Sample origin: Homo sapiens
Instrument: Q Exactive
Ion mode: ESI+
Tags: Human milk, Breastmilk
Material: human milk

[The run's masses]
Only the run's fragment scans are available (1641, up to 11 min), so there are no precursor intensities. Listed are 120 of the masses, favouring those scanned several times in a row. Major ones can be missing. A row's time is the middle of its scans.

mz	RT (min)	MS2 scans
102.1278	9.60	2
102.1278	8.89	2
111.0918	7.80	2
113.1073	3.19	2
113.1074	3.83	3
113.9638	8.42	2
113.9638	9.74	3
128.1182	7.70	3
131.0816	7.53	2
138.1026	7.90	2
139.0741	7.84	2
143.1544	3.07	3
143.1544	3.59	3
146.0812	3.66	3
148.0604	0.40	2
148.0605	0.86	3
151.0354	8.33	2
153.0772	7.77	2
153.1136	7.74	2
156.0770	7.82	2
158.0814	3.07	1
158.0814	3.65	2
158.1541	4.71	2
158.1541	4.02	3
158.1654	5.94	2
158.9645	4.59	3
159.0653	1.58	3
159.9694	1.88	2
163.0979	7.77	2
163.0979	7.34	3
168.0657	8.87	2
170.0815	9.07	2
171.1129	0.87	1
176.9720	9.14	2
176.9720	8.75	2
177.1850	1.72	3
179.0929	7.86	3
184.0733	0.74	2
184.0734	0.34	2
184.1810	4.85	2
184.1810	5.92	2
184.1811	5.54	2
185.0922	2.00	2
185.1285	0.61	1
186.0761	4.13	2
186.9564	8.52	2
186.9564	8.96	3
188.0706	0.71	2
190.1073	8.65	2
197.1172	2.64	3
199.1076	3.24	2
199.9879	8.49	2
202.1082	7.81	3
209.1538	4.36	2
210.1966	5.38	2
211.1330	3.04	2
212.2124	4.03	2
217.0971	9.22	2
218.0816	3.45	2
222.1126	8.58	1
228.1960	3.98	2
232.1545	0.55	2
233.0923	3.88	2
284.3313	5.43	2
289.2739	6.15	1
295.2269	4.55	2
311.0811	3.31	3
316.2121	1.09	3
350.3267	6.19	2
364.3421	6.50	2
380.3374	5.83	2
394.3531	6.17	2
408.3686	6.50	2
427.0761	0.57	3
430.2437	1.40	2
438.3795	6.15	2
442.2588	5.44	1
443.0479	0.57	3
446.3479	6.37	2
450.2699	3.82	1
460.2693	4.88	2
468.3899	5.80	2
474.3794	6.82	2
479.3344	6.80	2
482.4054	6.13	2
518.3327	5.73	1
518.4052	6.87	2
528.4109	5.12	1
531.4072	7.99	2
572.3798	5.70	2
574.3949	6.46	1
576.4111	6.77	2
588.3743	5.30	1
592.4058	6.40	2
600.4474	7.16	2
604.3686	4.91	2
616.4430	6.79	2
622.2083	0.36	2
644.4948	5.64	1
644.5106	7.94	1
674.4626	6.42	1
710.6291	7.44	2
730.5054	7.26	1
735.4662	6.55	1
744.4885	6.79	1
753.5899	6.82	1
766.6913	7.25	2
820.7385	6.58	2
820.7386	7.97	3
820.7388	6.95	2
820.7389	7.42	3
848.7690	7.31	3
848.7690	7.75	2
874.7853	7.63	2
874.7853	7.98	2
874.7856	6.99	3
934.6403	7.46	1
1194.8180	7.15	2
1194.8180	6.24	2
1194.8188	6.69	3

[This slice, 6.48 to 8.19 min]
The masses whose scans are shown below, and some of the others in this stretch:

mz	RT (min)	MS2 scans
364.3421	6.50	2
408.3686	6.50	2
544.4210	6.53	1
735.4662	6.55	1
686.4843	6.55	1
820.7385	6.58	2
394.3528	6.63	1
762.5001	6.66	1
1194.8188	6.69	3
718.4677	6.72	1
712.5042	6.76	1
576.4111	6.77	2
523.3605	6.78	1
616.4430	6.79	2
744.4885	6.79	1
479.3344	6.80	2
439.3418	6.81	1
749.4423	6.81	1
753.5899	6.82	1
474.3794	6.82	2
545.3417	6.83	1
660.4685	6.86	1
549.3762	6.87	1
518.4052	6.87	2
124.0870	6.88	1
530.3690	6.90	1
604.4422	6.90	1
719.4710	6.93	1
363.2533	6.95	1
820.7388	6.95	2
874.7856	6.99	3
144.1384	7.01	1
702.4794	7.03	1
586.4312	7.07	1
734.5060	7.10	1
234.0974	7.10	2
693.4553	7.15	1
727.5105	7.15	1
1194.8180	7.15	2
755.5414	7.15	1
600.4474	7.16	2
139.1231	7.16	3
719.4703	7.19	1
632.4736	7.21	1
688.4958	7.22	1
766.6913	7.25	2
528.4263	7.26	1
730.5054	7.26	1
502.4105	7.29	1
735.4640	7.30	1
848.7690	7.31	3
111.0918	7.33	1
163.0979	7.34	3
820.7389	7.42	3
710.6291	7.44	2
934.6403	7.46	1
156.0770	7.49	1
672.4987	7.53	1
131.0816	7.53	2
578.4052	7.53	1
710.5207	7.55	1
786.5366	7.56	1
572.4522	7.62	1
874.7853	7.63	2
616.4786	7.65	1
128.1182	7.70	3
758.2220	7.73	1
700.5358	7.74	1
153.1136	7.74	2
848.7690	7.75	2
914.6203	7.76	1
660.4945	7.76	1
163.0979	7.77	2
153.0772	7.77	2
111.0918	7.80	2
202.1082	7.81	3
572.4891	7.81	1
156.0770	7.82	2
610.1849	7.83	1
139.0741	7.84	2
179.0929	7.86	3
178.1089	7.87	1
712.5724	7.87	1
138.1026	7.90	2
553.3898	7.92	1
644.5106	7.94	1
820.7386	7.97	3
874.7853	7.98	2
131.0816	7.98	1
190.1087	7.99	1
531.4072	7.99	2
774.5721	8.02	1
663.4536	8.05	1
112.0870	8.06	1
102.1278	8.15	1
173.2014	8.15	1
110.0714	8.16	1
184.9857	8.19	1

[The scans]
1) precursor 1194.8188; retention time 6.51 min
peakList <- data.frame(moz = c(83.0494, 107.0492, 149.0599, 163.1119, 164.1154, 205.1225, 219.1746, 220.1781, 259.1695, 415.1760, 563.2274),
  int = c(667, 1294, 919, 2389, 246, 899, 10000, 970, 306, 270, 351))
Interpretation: Likely Antioxidant 1010, CC(C)(C)c1cc(CCC(=O)OCC(COC(=O)CCc2cc(C(C)(C)C)c(O)c(C(C)(C)C)c2)(COC(=O)CCc2cc(C(C)(C)C)c(O)c(C(C)(C)C)c2)COC(=O)CCc2cc(C(C)(C)C)c(O)c(C(C)(C)C)c2)cc(C(C)(C)C)c1O (C73H108O12, [M+NH4]+). (p = 0.73).
Structure candidates for C73H108O12 [M+NH4]+, most likely first: Antioxidant 1010, CC(C)(C)c1cc(CCC(=O)OCC(COC(=O)CCc2cc(C(C)(C)C)c(O)c(C(C)(C)C)c2)(COC(=O)CCc2cc(C(C)(C)C)c(O)c(C(C)(C)C)c2)COC(=O)CCc2cc(C(C)(C)C)c(O)c(C(C)(C)C)c2)cc(C(C)(C)C)c1O 73%; something else 27%

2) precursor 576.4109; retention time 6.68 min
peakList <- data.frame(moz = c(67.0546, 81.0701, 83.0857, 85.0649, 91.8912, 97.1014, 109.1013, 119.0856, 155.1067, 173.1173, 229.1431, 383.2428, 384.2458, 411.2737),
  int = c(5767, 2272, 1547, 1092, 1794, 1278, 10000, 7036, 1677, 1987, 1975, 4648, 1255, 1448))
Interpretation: C30H58NO9+; most likely C30H54O9 as [M+NH4]+. No structure assigned. (p = 0.75)

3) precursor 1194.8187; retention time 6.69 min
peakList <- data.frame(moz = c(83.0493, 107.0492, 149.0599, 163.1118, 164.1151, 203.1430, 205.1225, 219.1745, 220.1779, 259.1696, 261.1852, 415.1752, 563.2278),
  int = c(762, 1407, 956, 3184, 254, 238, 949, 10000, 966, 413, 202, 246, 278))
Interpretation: Likely Antioxidant 1010, CC(C)(C)c1cc(CCC(=O)OCC(COC(=O)CCc2cc(C(C)(C)C)c(O)c(C(C)(C)C)c2)(COC(=O)CCc2cc(C(C)(C)C)c(O)c(C(C)(C)C)c2)COC(=O)CCc2cc(C(C)(C)C)c(O)c(C(C)(C)C)c2)cc(C(C)(C)C)c1O (C73H108O12, [M+NH4]+). (p = 0.73).
Structure candidates for C73H108O12 [M+NH4]+, most likely first: Antioxidant 1010, CC(C)(C)c1cc(CCC(=O)OCC(COC(=O)CCc2cc(C(C)(C)C)c(O)c(C(C)(C)C)c2)(COC(=O)CCc2cc(C(C)(C)C)c(O)c(C(C)(C)C)c2)COC(=O)CCc2cc(C(C)(C)C)c(O)c(C(C)(C)C)c2)cc(C(C)(C)C)c1O 73%; something else 27%

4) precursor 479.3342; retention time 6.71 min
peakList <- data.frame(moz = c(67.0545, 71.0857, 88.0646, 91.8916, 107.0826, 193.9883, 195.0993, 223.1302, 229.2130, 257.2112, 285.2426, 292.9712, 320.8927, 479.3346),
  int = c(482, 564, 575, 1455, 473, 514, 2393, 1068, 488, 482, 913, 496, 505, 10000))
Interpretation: Composition C26H48NaO6+; not identified further. This scan alone may not settle the call.

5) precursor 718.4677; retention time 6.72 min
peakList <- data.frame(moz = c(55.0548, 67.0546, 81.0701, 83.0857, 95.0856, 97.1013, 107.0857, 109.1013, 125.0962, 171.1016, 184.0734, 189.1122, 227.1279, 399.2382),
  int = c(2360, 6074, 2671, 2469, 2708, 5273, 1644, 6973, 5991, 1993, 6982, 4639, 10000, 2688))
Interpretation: By mass alone: 125.0962 C8H13O+, 109.1013 C8H13+, 97.1013 C7H13+, 95.0856 C7H11+, 67.0546 C5H7+. Candidate ion formulas, none certain: C44H64NO7+, score 0.53; C37H69NO10P+, score 0.11. Top candidate: [M+H]+ of C44H63NO7.

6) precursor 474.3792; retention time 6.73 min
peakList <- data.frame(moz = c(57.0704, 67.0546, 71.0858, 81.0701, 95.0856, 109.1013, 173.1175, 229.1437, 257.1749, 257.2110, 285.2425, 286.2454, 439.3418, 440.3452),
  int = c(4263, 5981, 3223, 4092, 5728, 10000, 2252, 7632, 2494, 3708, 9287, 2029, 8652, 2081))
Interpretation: Precursor loses H2O + NH3 to 439.3418. Tentative composition C26H52NO6+.

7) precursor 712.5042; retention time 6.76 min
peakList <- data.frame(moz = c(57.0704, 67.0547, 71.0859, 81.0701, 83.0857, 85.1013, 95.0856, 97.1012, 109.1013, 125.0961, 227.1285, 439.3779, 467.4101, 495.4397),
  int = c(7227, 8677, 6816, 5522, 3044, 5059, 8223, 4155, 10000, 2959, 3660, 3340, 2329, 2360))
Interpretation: By mass alone: 109.1013 C8H13+, 95.0856 C7H11+, 81.0701 C6H9+, 71.0859 C5H11+, 67.0547 C5H7+.

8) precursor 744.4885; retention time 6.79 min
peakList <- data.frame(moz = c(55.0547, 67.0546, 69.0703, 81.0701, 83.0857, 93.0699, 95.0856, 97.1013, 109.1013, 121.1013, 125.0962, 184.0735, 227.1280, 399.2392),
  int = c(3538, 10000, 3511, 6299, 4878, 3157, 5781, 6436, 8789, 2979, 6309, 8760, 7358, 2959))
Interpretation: By mass alone: 125.0962 C8H13O+, 109.1013 C8H13+, 97.1013 C7H13+, 81.0701 C6H9+, 67.0546 C5H7+.

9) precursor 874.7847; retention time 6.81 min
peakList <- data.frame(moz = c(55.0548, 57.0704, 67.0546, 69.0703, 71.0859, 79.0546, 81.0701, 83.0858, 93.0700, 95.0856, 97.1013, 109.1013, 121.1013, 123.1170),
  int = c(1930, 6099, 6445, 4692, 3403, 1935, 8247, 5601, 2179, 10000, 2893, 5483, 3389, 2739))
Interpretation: Tentative composition C55H104NO6+.

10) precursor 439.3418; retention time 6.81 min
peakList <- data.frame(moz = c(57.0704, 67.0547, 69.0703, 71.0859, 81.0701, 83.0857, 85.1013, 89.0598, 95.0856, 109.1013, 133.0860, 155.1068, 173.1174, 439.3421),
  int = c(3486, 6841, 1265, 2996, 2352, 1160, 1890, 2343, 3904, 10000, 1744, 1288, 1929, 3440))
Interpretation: Tentative composition C26H47O5+. (p = 0.59)

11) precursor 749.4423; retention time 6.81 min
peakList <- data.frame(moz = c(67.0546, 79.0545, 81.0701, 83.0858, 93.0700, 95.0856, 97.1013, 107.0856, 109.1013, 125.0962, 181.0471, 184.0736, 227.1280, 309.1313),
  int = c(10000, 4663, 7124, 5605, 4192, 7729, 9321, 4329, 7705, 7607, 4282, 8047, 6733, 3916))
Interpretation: By mass alone: 125.0962 C8H13O+, 109.1013 C8H13+, 97.1013 C7H13+, 95.0856 C7H11+, 67.0546 C5H7+.

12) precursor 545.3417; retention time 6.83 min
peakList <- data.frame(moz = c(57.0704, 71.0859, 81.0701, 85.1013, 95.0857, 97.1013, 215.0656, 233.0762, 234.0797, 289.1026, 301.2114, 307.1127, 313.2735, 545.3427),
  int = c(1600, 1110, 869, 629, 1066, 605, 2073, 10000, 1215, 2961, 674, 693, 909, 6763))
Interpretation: By mass alone: 97.1013 C7H13+, 95.0857 C7H11+, 85.1013 C6H13+, 81.0701 C6H9+, 71.0859 C5H11+.

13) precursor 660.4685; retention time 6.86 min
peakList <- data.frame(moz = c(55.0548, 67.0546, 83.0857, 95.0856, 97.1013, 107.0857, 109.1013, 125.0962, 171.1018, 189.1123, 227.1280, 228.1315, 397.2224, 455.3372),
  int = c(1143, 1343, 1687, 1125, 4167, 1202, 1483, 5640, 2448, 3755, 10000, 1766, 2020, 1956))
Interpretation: C35H66NO10+; most likely C35H62O10 as [M+NH4]+. No structure assigned. (p = 0.96)

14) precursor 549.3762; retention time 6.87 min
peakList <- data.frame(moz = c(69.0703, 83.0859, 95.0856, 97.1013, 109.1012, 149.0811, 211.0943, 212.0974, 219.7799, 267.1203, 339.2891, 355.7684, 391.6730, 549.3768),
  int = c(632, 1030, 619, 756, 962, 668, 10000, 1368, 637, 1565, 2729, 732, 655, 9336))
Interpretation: Tentative composition C30H54NaO7+.

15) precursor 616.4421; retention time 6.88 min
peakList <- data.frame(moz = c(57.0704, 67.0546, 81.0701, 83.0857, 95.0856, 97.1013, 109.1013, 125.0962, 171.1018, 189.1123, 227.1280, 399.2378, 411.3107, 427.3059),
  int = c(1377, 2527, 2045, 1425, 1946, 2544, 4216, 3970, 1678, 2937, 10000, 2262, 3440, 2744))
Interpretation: By mass alone: 125.0962 C8H13O+, 109.1013 C8H13+, 97.1013 C7H13+, 81.0701 C6H9+, 67.0546 C5H7+. Candidate ion formulas, none certain: C33H62NO9+, score 0.63.

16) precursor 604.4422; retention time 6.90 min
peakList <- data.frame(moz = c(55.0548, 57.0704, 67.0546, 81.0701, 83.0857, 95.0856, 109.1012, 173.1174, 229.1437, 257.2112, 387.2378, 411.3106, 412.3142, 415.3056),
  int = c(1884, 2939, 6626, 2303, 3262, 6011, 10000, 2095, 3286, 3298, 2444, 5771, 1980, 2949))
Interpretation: Tentative composition C32H62NO9+. (p = 0.58)

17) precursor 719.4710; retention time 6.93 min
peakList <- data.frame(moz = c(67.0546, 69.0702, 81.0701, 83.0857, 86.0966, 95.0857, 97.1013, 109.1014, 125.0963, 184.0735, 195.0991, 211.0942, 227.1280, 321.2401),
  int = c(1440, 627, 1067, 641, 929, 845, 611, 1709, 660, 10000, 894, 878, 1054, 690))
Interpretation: By mass alone: 109.1014 C8H13+, 95.0857 C7H11+, 86.0966 C5H12N+, 81.0701 C6H9+, 67.0546 C5H7+. Candidate ion formulas, none certain: C39H68NaO10+, score 0.14.

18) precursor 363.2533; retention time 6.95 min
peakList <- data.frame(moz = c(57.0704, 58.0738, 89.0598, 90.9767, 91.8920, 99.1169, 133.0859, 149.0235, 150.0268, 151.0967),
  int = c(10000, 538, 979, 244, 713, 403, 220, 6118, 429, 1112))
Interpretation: Tentatively Diheptyl phthalate, CCCCCCCOC(=O)c1ccccc1C(=O)OCCCCCCC or a related isomer (C22H34O4, [M+H]+). (p = 0.63) Likely class: Benzene and substituted derivatives.

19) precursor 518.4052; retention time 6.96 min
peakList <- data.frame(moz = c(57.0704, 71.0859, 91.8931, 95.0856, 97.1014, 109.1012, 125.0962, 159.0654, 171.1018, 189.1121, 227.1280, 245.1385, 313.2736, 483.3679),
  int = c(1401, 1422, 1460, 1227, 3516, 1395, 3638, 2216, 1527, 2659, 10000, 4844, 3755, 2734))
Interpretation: Precursor loses H2O + NH3 to 483.3679. Tentative composition C28H56NO7+.

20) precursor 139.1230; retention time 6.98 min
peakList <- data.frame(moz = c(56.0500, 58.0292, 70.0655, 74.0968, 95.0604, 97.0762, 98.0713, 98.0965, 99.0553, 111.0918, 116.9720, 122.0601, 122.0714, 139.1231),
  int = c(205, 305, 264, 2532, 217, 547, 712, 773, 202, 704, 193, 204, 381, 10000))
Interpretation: Precursor loses C2H4 to 111.0918, C3H6 to 97.0762. Tentative composition C8H15N2+. (p = 0.87)

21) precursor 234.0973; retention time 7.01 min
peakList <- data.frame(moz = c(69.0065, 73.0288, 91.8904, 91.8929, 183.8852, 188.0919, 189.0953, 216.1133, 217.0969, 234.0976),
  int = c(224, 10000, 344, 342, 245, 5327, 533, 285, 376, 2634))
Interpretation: Precursor loses CH2O2 to 188.0919. C9H16NO6+; most likely C9H15NO6 as [M+H]+. No structure assigned. (p = 0.87). Likely class: Carboxylic acids and derivatives.
Structure candidates for C9H15NO6 [M+H]+, most likely first: 2-[bis(2-formyloxyethyl)amino]ethyl formate, O=COCCN(CCOC=O)CCOC=O 46%; 3-[bis(2-formyloxyethyl)amino]propanoic acid, O=COCCN(CCOC=O)CCC(=O)O 4%; something else 50%

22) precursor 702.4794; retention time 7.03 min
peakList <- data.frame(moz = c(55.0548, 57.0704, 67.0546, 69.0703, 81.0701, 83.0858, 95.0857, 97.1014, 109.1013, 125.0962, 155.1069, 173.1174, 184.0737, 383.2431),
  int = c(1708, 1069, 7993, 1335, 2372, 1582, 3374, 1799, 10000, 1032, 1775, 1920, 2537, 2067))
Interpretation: By mass alone: 173.1174 C9H17O3+, 109.1013 C8H13+, 95.0857 C7H11+, 81.0701 C6H9+, 67.0546 C5H7+. Candidate ion formulas, none certain: C37H68NO11+, score 0.64. Top candidate: [M+NH4]+ of C37H64O11.

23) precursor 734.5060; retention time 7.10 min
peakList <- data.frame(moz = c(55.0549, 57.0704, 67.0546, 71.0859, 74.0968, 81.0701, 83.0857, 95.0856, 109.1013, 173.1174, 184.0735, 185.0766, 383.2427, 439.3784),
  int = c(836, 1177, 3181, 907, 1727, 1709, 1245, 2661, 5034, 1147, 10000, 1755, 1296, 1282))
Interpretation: By mass alone: 109.1013 C8H13+, 95.0856 C7H11+, 81.0701 C6H9+, 74.0968 C4H12N+, 67.0546 C5H7+.

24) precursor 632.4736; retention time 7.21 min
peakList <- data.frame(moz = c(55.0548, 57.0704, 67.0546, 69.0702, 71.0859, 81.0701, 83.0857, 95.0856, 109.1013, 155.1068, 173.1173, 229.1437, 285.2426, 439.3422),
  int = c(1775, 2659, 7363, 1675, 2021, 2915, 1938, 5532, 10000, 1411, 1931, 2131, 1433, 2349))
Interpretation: Tentatively CCCCCCCCCC(=O)OCC(COC(=O)CCCCCCCCC)OC(=O)CCCCCOC(=O)C(C)COC or a related isomer (C34H62O9, [M+NH4]+). (p = 0.50)

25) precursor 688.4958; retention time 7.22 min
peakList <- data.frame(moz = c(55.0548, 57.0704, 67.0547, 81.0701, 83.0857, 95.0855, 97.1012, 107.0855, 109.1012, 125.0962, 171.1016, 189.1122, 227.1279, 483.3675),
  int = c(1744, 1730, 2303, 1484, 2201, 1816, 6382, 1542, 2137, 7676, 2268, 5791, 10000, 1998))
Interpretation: By mass alone: 171.1016 C9H15O3+, 125.0962 C8H13O+, 97.1012 C7H13+, 83.0857 C6H11+, 67.0547 C5H7+.

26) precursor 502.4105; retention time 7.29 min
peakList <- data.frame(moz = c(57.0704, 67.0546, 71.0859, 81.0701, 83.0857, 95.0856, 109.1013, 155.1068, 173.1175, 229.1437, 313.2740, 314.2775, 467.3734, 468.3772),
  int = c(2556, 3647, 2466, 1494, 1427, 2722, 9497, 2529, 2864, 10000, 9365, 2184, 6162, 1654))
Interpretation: Tentative composition C28H56NO6+.

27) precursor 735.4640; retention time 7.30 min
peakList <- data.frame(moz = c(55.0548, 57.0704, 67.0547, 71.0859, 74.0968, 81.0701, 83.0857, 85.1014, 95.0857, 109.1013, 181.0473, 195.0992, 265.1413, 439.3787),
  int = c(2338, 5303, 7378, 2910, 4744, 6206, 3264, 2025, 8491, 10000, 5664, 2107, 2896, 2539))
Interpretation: By mass alone: 109.1013 C8H13+, 95.0857 C7H11+, 81.0701 C6H9+, 74.0968 C4H12N+, 67.0547 C5H7+.

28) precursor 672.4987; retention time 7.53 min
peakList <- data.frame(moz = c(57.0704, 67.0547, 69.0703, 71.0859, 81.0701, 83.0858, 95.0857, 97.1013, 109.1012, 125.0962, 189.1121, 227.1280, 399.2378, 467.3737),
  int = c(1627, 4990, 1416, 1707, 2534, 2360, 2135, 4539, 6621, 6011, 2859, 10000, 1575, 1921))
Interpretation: By mass alone: 125.0962 C8H13O+, 109.1012 C8H13+, 97.1013 C7H13+, 81.0701 C6H9+, 67.0547 C5H7+. Candidate ion formulas, none certain: C37H71NO7P+, score 0.23.

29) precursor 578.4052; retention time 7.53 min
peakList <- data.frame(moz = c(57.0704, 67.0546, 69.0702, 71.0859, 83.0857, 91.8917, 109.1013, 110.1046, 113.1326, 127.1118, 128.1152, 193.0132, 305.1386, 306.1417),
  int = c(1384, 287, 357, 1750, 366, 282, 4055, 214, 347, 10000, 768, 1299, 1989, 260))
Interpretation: C33H56NO7+; most likely C33H52O7 as [M+NH4]+. No structure assigned. (p = 0.98) Likely class: Benzene and substituted derivatives.

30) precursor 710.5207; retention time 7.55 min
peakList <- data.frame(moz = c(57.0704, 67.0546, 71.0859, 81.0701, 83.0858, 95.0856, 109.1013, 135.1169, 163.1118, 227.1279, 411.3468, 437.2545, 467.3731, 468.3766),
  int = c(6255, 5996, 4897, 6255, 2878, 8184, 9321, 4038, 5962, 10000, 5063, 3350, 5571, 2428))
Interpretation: Tentative composition C40H72NO9+. (p = 0.56)

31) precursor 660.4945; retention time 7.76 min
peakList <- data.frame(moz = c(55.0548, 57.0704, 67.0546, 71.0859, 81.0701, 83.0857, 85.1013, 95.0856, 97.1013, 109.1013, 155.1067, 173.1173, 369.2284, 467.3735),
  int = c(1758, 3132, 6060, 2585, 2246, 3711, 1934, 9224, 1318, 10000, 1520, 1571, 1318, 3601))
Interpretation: By mass alone: 109.1013 C8H13+, 95.0856 C7H11+, 83.0857 C6H11+, 71.0859 C5H11+, 67.0546 C5H7+.

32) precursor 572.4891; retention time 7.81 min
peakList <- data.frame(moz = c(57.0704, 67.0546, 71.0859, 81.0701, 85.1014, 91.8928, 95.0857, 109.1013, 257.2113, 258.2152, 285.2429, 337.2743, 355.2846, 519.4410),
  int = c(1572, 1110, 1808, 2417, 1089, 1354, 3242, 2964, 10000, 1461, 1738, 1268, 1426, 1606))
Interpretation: C33H66NO6+; most likely C33H62O6 as [M+NH4]+. No structure assigned. (p = 0.95)

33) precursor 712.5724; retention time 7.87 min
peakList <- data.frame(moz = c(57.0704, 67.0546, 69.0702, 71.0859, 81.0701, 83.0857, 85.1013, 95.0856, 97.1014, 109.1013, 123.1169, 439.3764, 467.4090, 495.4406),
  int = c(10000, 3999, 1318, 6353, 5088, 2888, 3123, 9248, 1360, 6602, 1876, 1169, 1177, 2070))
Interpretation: Tentative composition C41H78NO8+. (p = 0.60)

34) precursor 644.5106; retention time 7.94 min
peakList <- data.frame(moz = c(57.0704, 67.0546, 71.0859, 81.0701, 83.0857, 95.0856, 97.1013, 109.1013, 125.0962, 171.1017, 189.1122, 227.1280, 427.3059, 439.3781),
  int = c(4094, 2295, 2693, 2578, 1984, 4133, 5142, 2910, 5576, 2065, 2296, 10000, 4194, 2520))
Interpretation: Tentative composition C36H70NO8+.

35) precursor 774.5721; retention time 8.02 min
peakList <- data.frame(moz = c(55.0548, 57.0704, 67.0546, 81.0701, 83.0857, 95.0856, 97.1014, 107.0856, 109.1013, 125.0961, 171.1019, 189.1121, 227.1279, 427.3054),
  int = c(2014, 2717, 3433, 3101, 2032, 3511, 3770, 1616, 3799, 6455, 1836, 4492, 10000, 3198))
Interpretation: By mass alone: 125.0961 C8H13O+, 109.1013 C8H13+, 97.1014 C7H13+, 95.0856 C7H11+, 67.0546 C5H7+.

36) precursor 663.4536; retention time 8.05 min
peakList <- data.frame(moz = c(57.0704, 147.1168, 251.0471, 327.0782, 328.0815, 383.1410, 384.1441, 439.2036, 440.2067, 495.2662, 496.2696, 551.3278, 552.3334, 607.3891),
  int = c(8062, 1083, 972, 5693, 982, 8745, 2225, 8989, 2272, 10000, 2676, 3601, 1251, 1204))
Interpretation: Composition C42H64O4P+; not identified further. (p = 0.94) Likely class: Organic phosphoric acids and derivatives.

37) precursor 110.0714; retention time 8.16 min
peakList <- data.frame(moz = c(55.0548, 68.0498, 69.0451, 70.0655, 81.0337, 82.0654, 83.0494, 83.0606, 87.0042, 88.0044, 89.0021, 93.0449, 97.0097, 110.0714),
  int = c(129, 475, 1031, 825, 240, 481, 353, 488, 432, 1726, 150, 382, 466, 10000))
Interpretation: Precursor loses NH3 to 93.0449, HCN to 83.0606. Composition C5H8N3+; not identified further.

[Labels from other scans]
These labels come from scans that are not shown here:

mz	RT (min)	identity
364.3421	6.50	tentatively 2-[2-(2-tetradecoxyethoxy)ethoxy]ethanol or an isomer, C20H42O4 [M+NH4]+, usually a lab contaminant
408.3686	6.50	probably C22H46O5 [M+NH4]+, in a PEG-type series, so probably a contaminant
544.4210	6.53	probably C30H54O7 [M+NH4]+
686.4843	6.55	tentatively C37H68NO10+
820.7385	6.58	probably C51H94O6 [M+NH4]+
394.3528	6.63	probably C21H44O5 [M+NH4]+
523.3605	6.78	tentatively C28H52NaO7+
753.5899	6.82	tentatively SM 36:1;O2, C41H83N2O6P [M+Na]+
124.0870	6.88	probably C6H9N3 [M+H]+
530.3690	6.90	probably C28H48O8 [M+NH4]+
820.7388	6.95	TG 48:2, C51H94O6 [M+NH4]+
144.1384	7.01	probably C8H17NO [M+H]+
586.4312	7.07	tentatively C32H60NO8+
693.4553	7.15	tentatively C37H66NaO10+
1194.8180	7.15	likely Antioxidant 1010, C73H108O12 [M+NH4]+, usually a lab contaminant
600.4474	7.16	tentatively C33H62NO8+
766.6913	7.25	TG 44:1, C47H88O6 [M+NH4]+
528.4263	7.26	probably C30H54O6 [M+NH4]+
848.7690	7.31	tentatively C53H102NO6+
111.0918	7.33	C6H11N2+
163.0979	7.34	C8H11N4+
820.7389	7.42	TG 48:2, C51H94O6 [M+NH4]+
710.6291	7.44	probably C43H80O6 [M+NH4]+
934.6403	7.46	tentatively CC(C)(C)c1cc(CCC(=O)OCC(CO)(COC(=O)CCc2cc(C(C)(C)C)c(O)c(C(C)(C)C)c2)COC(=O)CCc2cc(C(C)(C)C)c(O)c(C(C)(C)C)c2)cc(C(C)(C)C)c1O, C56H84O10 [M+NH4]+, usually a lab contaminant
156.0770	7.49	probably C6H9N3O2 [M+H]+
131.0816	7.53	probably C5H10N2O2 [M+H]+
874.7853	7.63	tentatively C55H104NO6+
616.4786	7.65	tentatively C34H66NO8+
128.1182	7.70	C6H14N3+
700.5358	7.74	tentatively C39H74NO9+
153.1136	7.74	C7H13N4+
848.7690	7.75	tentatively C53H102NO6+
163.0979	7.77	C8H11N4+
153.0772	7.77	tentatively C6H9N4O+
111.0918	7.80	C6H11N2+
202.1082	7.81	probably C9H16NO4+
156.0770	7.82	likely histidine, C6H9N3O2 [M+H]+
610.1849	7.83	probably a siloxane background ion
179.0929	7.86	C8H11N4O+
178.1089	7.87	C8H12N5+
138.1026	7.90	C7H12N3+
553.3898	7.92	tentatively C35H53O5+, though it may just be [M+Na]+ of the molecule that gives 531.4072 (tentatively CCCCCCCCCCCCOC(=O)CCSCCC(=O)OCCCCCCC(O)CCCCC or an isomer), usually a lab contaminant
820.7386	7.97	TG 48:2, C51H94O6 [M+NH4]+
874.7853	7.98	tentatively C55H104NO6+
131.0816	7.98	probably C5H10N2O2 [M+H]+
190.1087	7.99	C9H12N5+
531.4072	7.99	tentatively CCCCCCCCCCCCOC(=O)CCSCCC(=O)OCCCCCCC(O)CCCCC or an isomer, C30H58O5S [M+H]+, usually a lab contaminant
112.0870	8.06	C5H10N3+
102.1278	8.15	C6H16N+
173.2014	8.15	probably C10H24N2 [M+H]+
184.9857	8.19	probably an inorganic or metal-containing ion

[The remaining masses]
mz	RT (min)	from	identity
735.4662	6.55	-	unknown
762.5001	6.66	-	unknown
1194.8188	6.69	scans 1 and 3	likely Antioxidant 1010, C73H108O12 [M+NH4]+, usually a lab contaminant
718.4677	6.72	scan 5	unknown
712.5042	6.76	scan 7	unknown
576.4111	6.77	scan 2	probably C30H54O9 [M+NH4]+
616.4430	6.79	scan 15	unknown
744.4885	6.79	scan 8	unknown
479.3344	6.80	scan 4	probably C26H48NaO6+
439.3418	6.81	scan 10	tentatively C26H47O5+
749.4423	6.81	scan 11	unknown
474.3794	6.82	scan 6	tentatively C26H52NO6+
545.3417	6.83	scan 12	unknown
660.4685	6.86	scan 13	probably C35H62O10 [M+NH4]+
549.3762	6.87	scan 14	tentatively C30H54NaO7+
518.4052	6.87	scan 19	tentatively C28H56NO7+
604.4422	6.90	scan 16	tentatively C32H62NO9+
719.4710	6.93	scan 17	unknown
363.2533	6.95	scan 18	tentatively Diheptyl phthalate or an isomer, C22H34O4 [M+H]+, usually a lab contaminant
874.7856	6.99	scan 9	tentatively C55H104NO6+
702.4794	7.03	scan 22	unknown
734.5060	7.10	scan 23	unknown
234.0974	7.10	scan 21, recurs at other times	probably C9H15NO6 [M+H]+ (perhaps background, or a peak's tail)
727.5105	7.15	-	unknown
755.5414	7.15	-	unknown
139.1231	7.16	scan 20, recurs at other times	tentatively C8H15N2+ (perhaps background, or a peak's tail)
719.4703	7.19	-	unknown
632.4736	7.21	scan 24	tentatively CCCCCCCCCC(=O)OCC(COC(=O)CCCCCCCCC)OC(=O)CCCCCOC(=O)C(C)COC or an isomer, C34H62O9 [M+NH4]+
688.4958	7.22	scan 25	unknown
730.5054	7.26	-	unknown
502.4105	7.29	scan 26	tentatively C28H56NO6+
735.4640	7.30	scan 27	unknown
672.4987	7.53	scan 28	unknown
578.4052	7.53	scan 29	probably C33H52O7 [M+NH4]+
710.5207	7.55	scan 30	tentatively C40H72NO9+
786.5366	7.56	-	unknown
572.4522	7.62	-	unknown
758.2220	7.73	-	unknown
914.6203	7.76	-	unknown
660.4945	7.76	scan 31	unknown
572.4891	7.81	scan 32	probably C33H62O6 [M+NH4]+
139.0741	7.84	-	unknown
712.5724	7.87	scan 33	tentatively C41H78NO8+
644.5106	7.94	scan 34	tentatively C36H70NO8+
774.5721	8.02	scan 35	unknown
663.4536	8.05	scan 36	C42H64O4P+
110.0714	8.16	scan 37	probably C5H8N3+